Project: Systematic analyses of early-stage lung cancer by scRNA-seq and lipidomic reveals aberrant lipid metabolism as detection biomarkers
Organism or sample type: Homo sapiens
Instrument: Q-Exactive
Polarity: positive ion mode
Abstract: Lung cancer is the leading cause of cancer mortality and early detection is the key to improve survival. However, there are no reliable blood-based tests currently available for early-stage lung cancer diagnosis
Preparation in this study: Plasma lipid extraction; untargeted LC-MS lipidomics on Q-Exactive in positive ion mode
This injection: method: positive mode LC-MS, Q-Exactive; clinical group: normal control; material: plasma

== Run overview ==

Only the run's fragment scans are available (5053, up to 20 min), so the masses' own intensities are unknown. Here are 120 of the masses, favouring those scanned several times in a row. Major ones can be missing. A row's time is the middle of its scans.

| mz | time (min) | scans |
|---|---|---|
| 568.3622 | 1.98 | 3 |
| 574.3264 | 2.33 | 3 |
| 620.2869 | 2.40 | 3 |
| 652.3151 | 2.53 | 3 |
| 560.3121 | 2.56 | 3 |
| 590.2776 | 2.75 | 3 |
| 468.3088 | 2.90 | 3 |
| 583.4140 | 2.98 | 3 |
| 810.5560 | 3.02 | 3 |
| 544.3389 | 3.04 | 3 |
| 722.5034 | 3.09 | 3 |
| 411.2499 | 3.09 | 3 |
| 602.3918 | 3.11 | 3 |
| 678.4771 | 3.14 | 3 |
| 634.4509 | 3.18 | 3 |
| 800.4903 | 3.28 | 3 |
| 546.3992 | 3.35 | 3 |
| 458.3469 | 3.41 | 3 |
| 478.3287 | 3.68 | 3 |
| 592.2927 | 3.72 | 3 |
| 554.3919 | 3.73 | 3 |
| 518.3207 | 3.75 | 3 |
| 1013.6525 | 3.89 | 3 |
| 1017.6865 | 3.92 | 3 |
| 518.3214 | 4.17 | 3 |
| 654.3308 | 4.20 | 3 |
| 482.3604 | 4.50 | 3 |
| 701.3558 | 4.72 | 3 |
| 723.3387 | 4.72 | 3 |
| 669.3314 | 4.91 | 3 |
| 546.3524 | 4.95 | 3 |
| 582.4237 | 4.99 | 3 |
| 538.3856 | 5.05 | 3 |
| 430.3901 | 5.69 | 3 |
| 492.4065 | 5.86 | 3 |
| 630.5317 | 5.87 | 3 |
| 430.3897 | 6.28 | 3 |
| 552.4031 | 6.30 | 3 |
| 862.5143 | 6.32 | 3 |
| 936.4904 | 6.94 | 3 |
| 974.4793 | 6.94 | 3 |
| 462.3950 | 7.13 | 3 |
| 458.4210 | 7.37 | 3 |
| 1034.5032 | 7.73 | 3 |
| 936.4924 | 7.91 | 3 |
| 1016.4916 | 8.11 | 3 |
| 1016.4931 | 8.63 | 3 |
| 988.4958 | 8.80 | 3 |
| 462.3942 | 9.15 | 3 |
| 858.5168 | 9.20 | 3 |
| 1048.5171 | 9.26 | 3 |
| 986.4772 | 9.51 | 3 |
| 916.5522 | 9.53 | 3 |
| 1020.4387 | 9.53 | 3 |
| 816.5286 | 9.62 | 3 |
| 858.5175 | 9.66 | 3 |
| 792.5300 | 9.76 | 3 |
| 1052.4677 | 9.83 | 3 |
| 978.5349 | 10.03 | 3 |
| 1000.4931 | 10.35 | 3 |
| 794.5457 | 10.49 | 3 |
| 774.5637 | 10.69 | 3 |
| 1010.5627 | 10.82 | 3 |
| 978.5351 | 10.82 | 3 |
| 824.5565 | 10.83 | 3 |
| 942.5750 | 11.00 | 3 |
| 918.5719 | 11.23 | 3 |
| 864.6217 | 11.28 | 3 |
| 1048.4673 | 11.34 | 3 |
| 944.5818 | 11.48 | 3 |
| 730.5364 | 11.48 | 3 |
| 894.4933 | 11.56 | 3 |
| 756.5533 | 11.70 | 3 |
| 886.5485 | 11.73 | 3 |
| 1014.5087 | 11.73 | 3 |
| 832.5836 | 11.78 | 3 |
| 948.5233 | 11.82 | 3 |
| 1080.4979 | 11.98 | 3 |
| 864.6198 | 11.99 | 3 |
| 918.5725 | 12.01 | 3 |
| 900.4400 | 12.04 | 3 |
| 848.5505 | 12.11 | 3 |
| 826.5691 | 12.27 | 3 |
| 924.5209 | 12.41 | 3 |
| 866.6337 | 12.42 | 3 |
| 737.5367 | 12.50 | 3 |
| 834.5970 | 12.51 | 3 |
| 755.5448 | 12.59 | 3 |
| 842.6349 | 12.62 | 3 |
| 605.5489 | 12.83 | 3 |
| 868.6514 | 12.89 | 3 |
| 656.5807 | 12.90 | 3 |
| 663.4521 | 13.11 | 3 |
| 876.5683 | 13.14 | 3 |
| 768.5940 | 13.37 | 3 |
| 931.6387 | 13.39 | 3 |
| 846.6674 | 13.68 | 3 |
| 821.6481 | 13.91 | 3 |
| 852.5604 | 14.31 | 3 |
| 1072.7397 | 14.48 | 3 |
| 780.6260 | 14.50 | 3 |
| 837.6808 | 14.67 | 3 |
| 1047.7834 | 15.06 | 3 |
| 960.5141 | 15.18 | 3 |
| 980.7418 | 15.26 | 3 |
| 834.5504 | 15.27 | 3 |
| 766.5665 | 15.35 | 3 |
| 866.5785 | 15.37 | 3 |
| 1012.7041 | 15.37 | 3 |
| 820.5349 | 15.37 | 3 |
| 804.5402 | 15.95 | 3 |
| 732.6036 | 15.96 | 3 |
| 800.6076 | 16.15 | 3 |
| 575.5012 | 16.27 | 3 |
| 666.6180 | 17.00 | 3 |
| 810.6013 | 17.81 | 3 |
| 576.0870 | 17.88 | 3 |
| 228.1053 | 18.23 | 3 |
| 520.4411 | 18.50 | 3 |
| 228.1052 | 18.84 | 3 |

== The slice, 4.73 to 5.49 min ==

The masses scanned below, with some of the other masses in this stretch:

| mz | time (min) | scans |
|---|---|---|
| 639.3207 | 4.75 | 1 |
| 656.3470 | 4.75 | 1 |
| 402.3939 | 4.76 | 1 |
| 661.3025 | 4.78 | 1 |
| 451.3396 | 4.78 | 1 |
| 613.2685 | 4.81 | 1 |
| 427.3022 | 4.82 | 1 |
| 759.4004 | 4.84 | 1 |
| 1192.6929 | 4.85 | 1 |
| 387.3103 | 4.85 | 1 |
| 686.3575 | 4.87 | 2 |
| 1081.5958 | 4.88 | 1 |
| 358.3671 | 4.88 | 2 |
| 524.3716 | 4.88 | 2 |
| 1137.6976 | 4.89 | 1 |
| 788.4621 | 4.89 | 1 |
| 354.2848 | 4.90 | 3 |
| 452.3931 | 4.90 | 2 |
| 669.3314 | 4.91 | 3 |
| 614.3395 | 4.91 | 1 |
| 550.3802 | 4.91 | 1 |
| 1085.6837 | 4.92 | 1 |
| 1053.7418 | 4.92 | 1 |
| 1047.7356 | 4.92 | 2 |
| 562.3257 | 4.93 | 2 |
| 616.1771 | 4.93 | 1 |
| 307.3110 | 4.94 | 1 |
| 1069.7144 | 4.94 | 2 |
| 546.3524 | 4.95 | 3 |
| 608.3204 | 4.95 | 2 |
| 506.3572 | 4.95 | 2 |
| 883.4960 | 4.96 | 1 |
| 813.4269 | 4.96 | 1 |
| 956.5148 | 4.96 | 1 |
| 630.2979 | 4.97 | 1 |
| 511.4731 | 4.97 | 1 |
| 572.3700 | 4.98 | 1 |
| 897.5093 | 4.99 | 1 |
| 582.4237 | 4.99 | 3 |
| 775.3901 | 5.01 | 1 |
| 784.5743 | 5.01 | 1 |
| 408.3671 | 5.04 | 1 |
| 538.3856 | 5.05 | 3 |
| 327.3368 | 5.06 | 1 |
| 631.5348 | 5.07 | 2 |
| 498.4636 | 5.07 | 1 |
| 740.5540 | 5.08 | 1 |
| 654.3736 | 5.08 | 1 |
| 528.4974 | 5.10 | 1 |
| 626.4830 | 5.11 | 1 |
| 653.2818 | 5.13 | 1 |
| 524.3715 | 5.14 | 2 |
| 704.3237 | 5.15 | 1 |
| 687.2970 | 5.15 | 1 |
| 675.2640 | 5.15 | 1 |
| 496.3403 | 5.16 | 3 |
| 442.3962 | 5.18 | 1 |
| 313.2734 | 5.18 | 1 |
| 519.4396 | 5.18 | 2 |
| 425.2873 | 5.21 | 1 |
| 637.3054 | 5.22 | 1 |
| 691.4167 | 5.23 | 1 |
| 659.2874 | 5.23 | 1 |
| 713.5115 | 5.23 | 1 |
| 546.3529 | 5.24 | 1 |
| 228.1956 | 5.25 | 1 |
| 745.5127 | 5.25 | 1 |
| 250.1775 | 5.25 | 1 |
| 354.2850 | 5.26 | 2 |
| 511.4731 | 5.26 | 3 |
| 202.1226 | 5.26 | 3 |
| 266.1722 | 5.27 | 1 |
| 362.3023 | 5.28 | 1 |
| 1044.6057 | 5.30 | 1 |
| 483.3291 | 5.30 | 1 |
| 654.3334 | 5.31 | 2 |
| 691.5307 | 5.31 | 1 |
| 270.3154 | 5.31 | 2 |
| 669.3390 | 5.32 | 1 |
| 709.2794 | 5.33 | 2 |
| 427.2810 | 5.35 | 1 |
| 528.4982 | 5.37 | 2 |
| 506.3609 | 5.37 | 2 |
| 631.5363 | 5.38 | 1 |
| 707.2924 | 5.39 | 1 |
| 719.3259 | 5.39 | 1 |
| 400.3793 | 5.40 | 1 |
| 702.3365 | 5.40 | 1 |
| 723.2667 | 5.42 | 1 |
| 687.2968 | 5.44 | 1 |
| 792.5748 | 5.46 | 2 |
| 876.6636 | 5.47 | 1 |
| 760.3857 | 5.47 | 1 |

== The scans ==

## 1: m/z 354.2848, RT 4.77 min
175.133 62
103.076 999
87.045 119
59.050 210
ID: C17H40NO6+; most likely C17H36O6 as [M+NH4]+. No structure assigned. Confidence 0.95.
Structure candidates for C17H36O6 [M+NH4]+, most likely first: CCCCOCCOCCOCOCCOCCOCCCC (42%) | not listed (58%)

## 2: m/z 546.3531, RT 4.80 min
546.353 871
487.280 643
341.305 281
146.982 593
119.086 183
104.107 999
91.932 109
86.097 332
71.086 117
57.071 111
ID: The ion is C26H54NNaO7P+. Confidence 1.00.

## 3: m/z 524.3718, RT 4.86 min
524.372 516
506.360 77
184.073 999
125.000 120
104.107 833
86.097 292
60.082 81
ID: Level 3: LPC 18:0 | C26H54NO7P | [M+H]+.

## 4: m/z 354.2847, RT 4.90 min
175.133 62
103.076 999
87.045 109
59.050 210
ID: C17H40NO6+; most likely C17H36O6 as [M+NH4]+. No structure assigned. Confidence 0.95.
Structure candidates for C17H36O6 [M+NH4]+, most likely first: CCCCOCCOCCOCOCCOCCOCCCC (42%) | not listed (58%)

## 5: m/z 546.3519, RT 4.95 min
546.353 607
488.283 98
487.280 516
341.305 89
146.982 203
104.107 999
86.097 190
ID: The ion is C26H54NNaO7P+. Confidence 1.00.

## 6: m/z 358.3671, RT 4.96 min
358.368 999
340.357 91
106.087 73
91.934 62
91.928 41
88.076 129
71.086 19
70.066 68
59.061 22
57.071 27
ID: The ion is C22H48NO2+. Confidence 1.00.

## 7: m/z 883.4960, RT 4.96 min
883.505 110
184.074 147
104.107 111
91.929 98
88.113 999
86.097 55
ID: By mass alone: 104.107 C5H14NO+, 88.113 C5H14N+, 86.097 C5H12N+.

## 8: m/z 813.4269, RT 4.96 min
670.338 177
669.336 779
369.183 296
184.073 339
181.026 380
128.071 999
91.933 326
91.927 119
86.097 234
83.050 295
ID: By mass alone: 86.097 C5H12N+.

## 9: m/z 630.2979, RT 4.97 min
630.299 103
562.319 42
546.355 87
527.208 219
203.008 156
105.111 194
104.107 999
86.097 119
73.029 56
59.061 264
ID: By mass alone: 104.107 C5H14NO+, 86.097 C5H12N+, 73.029 C3H5O2+, 59.061 C2H7N2+.

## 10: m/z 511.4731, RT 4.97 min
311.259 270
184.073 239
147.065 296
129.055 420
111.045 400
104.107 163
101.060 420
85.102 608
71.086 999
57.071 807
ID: The ion is C32H63O4+. Confidence 0.99.

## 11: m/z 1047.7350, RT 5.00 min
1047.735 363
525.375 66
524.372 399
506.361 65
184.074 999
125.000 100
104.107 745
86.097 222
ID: The ion is C52H109N2O14P2+. Confidence 0.99.

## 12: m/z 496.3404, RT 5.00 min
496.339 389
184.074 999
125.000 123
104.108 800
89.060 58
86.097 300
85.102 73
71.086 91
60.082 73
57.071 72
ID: Level 3: LPC 16:0 | C24H50NO7P | [M+H]+.

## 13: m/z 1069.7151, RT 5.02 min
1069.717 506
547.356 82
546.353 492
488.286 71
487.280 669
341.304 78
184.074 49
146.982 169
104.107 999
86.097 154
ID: The ion is C52H108N2NaO14P2+. Confidence 0.99.

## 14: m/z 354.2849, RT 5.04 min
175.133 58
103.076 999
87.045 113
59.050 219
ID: C17H40NO6+; most likely C17H36O6 as [M+NH4]+. No structure assigned. Confidence 0.95.
Structure candidates for C17H36O6 [M+NH4]+, most likely first: CCCCOCCOCCOCOCCOCCOCCCC (42%) | not listed (58%)

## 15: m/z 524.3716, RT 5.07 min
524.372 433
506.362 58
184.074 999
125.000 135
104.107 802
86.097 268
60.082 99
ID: LPC 18:0, C26H54NO7P, [M+H]+; lysophosphatidylcholine by its class-specific fragments.

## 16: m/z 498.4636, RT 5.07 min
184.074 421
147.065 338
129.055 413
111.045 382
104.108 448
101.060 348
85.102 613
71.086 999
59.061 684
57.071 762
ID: By mass alone: 104.108 C5H14NO+, 85.102 C6H13+, 71.086 C5H11+, 59.061 C2H7N2+, 57.071 C4H9+. Formula candidates: C29H60N3O3+ 0.14.

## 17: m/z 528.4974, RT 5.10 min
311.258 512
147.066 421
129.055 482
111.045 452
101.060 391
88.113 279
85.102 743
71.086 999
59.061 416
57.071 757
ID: The ion is C32H66NO4+. Confidence 1.00.

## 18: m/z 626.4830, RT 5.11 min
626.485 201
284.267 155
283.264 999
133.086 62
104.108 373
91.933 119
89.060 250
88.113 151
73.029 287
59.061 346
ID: The ion is C32H68NO10+. Confidence 0.99.

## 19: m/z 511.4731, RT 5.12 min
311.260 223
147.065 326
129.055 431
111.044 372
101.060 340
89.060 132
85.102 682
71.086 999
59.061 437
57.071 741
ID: The ion is C32H63O4+. Confidence 0.98.

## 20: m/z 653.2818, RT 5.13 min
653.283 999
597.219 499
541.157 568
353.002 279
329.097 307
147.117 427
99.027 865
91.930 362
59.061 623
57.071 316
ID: Level 4: C36H40F3N2O6+.

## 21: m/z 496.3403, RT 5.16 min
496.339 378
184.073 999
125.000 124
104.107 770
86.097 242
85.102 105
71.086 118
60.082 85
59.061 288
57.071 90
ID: Fragments are those of a lysophosphatidylcholine. Mass fits LPC 16:0, C24H50NO7P, as [M+H]+.

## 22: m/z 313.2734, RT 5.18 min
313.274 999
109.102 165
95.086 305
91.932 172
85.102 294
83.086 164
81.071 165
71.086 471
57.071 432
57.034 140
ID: Likely the lipid MG 16:0 (C19H38O4, [M+H-H2O]+). Confidence 0.90.

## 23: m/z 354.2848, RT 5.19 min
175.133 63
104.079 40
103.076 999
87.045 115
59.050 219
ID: C17H40NO6+; most likely C17H36O6 as [M+NH4]+. No structure assigned. Confidence 0.95. Likely class: Organooxygen compounds.
Structure candidates for C17H36O6 [M+NH4]+, most likely first: CCCCOCCOCCOCOCCOCCOCCCC (42%) | not listed (58%)

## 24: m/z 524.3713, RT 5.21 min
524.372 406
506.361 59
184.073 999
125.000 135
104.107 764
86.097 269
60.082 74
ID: LPC 18:0, C26H54NO7P, [M+H]+; lysophosphatidylcholine by its class-specific fragments. The spectrum gives chain length, not branching or attachment site.

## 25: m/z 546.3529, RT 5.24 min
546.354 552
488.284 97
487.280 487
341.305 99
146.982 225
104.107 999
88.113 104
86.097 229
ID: Precursor loses C3H9N to 487.280. C26H54NNaO7P+; most likely C26H54NO7P as [M+Na]+. No structure assigned. Confidence 0.98.

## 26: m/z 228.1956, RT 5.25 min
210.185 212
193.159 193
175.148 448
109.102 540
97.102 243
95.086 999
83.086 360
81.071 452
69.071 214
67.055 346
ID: The ion is C13H26NO2+. Confidence 1.00.

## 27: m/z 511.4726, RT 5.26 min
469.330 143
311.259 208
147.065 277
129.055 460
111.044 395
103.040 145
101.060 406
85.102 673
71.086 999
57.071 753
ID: The ion is C32H63O4+. Confidence 0.99.

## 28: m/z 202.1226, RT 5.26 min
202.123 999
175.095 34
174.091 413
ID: Precursor loses C2H4 to 174.091. Tentatively 6-ethoxy-2,4-dimethylquinoline, CCOc1ccc2nc(C)cc(C)c2c1 (C13H15NO, [M+H]+). Confidence 0.66.
Structure candidates for C13H15NO [M+H]+, most likely first: 6-ethoxy-2,4-dimethylquinoline, CCOc1ccc2nc(C)cc(C)c2c1 (66%) | not listed (34%)

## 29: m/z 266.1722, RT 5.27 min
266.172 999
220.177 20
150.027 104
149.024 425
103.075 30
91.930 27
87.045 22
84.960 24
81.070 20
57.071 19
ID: The ion is C13H25NNaO3+. Another ion of the same compound would help confirm this.

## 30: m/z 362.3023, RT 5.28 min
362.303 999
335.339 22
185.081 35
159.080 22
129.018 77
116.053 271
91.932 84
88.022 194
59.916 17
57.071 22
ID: Ion formula probably C21H41NNaO2+. Another ion of the same compound would help confirm this.

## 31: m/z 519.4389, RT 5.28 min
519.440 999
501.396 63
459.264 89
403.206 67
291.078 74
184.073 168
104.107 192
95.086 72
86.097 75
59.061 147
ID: By mass alone: 104.107 C5H14NO+, 95.086 C7H11+, 86.097 C5H12N+, 59.061 C2H7N2+.

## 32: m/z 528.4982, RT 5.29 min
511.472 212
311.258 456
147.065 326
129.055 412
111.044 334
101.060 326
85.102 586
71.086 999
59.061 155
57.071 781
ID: The ion is C32H66NO4+. Confidence 1.00.

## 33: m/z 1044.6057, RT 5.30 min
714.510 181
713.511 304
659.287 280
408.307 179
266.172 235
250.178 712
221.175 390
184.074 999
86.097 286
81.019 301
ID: By mass alone: 86.097 C5H12N+.

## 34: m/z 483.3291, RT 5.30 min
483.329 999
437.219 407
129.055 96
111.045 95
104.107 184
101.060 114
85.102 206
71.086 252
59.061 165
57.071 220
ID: By mass alone: 104.107 C5H14NO+, 85.102 C6H13+, 71.086 C5H11+, 59.061 C2H7N2+, 57.071 C4H9+.

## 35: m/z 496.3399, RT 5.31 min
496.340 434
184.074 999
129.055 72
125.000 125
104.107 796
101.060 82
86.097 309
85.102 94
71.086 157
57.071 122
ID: LPC 16:0, C24H50NO7P, [M+H]+; lysophosphatidylcholine by its class-specific fragments.

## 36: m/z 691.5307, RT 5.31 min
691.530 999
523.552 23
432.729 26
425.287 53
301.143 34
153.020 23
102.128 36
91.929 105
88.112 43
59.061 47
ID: By mass alone: 102.128 C6H16N+, 88.112 C5H14N+, 59.061 C2H7N2+.

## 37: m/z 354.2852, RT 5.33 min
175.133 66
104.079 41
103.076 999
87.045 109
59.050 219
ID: C17H40NO6+; most likely C17H36O6 as [M+NH4]+. No structure assigned. Confidence 0.95. Likely class: Organooxygen compounds.
Structure candidates for C17H36O6 [M+NH4]+, most likely first: CCCCOCCOCCOCOCCOCCOCCCC (42%) | not listed (58%)

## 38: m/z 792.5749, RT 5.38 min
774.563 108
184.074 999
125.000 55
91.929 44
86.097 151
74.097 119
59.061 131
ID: Lipid PC 34:1;O2 (C42H82NO10P, [M+H]+); chains and positions are not fixed. Confidence 0.92.

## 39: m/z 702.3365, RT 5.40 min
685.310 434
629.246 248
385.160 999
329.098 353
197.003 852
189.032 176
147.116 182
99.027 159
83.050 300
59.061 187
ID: The ion is best explained as C40H46F2N3O6+.

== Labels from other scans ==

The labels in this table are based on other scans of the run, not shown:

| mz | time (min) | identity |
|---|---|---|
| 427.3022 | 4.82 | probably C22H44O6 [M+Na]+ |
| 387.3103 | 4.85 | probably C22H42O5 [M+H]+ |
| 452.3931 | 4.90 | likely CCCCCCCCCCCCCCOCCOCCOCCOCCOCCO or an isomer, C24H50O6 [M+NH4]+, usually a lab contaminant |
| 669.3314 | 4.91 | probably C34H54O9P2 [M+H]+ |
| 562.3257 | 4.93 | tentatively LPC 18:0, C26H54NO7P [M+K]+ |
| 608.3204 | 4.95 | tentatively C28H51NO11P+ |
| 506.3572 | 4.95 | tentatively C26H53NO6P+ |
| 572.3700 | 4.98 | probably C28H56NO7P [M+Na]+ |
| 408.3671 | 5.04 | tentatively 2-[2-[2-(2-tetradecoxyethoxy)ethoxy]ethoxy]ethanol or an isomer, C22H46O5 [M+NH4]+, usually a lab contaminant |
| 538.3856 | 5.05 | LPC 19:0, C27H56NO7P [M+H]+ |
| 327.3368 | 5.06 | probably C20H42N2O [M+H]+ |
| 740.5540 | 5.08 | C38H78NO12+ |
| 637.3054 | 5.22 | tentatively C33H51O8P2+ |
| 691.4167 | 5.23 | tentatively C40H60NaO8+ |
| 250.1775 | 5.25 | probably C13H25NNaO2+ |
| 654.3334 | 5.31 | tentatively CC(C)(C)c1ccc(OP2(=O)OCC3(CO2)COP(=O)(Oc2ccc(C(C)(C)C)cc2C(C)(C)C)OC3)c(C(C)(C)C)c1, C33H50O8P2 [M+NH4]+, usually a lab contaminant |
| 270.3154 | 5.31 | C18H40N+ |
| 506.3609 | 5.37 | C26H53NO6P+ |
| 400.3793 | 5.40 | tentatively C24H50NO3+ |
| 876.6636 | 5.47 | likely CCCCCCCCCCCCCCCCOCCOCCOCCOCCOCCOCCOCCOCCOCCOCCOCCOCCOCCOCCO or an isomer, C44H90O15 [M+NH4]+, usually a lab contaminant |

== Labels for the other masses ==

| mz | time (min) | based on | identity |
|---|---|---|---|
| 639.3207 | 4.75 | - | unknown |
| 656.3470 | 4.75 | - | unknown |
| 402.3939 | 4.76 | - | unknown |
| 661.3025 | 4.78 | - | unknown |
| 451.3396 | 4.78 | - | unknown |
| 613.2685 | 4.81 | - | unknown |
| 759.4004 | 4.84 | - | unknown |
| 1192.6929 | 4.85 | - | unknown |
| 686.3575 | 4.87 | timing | probably [M+NH4]+ of the molecule that gives 669.3314 (C34H54O9P2) |
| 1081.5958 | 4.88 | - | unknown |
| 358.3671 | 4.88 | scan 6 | C22H48NO2+ |
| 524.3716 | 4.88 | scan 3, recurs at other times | LPC 18:0, C26H54NO7P [M+H]+ (perhaps background, or a peak's tail) |
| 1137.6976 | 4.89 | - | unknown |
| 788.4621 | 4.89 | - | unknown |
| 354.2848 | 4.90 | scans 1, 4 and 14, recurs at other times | probably C17H36O6 [M+NH4]+ (perhaps background, or a peak's tail) |
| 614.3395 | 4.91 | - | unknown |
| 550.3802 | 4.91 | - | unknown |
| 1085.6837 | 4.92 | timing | probably [2M+K]+ of the molecule that gives 562.3257 (tentatively LPC 18:0) |
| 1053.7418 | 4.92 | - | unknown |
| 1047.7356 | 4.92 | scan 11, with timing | probably [2M+H]+ of the molecule that gives 562.3257 (tentatively LPC 18:0) |
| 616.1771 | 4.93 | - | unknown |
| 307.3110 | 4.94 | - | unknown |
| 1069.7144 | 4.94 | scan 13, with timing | probably [2M+Na]+ of the molecule that gives 562.3257 (tentatively LPC 18:0) |
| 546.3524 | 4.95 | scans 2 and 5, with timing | probably [M+Na]+ of the molecule that gives 562.3257 (tentatively LPC 18:0) |
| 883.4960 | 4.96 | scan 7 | unknown |
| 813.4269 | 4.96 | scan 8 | unknown |
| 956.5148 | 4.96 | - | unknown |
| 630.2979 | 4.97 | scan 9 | unknown |
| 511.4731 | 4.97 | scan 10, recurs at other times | C32H63O4+ (perhaps background, or a peak's tail) |
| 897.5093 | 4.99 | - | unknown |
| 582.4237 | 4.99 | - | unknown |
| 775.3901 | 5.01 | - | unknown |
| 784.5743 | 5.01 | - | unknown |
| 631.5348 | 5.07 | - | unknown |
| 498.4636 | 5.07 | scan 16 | unknown |
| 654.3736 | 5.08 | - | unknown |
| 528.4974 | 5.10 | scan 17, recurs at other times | C32H66NO4+ (perhaps background, or a peak's tail) |
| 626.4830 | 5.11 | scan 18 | C32H68NO10+ |
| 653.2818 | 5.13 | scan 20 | C36H40F3N2O6+ |
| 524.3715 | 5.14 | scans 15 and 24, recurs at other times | LPC 18:0, C26H54NO7P [M+H]+ (perhaps background, or a peak's tail) |
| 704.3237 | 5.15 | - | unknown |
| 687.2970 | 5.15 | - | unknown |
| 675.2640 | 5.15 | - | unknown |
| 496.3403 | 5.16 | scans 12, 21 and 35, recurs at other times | LPC 16:0, C24H50NO7P [M+H]+ (perhaps background, or a peak's tail) |
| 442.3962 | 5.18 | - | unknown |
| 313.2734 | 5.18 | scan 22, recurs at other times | likely MG 16:0, C19H38O4 [M+H-H2O]+ (perhaps background, or a peak's tail) |
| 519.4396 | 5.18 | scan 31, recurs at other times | unknown (perhaps background, or a peak's tail) |
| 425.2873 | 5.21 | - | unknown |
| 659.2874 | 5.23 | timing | probably [M+Na]+ of the molecule that gives 654.3334 (C33H50O8P2), usually a lab contaminant |
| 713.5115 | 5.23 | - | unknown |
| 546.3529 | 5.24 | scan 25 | probably C26H54NO7P [M+Na]+ |
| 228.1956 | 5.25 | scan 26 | C13H26NO2+ |
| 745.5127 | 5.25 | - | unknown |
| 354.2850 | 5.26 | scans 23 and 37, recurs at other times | probably C17H36O6 [M+NH4]+ (perhaps background, or a peak's tail) |
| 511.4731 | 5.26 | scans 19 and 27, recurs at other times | C32H63O4+ (perhaps background, or a peak's tail) |
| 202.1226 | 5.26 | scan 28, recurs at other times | tentatively 6-ethoxy-2,4-dimethylquinoline, C13H15NO [M+H]+ (perhaps background, or a peak's tail) |
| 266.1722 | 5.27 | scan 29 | probably C13H25NNaO3+ |
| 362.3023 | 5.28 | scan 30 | tentatively C21H41NNaO2+ |
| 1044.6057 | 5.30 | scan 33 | unknown |
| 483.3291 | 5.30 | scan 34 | unknown |
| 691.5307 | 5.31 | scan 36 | unknown |
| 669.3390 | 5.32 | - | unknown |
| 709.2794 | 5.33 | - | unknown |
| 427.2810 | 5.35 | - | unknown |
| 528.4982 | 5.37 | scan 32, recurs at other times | C32H66NO4+ (perhaps background, or a peak's tail) |
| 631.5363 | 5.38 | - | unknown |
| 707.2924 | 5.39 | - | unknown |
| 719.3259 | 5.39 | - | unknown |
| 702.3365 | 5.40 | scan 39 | C40H46F2N3O6+ |
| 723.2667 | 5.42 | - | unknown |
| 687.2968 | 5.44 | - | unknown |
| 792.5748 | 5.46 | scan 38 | PC 34:1;O2, C42H82NO10P [M+H]+ |
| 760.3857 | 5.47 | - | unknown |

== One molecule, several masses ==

- At 4.91 min, 2 masses probably come from one molecule, C34H54O9P2: 669.3314 [M+H]+ and 686.3575 [M+NH4]+.
- At 4.93 min, 5 masses probably come from one molecule, tentatively LPC 18:0 (C26H54NO7P): 562.3257 [M+K]+, 546.3524 [M+Na]+, 1047.7356 [2M+H]+, 1069.7144 [2M+Na]+ and 1085.6837 [2M+K]+.
- At 5.31 min, 2 masses probably come from one molecule, tentatively CC(C)(C)c1ccc(OP2(=O)OCC3(CO2)COP(=O)(Oc2ccc(C(C)(C)C)cc2C(C)(C)C)OC3)c(C(C)(C)C)c1 (C33H50O8P2), usually a lab contaminant: 654.3334 [M+NH4]+ and 659.2874 [M+Na]+.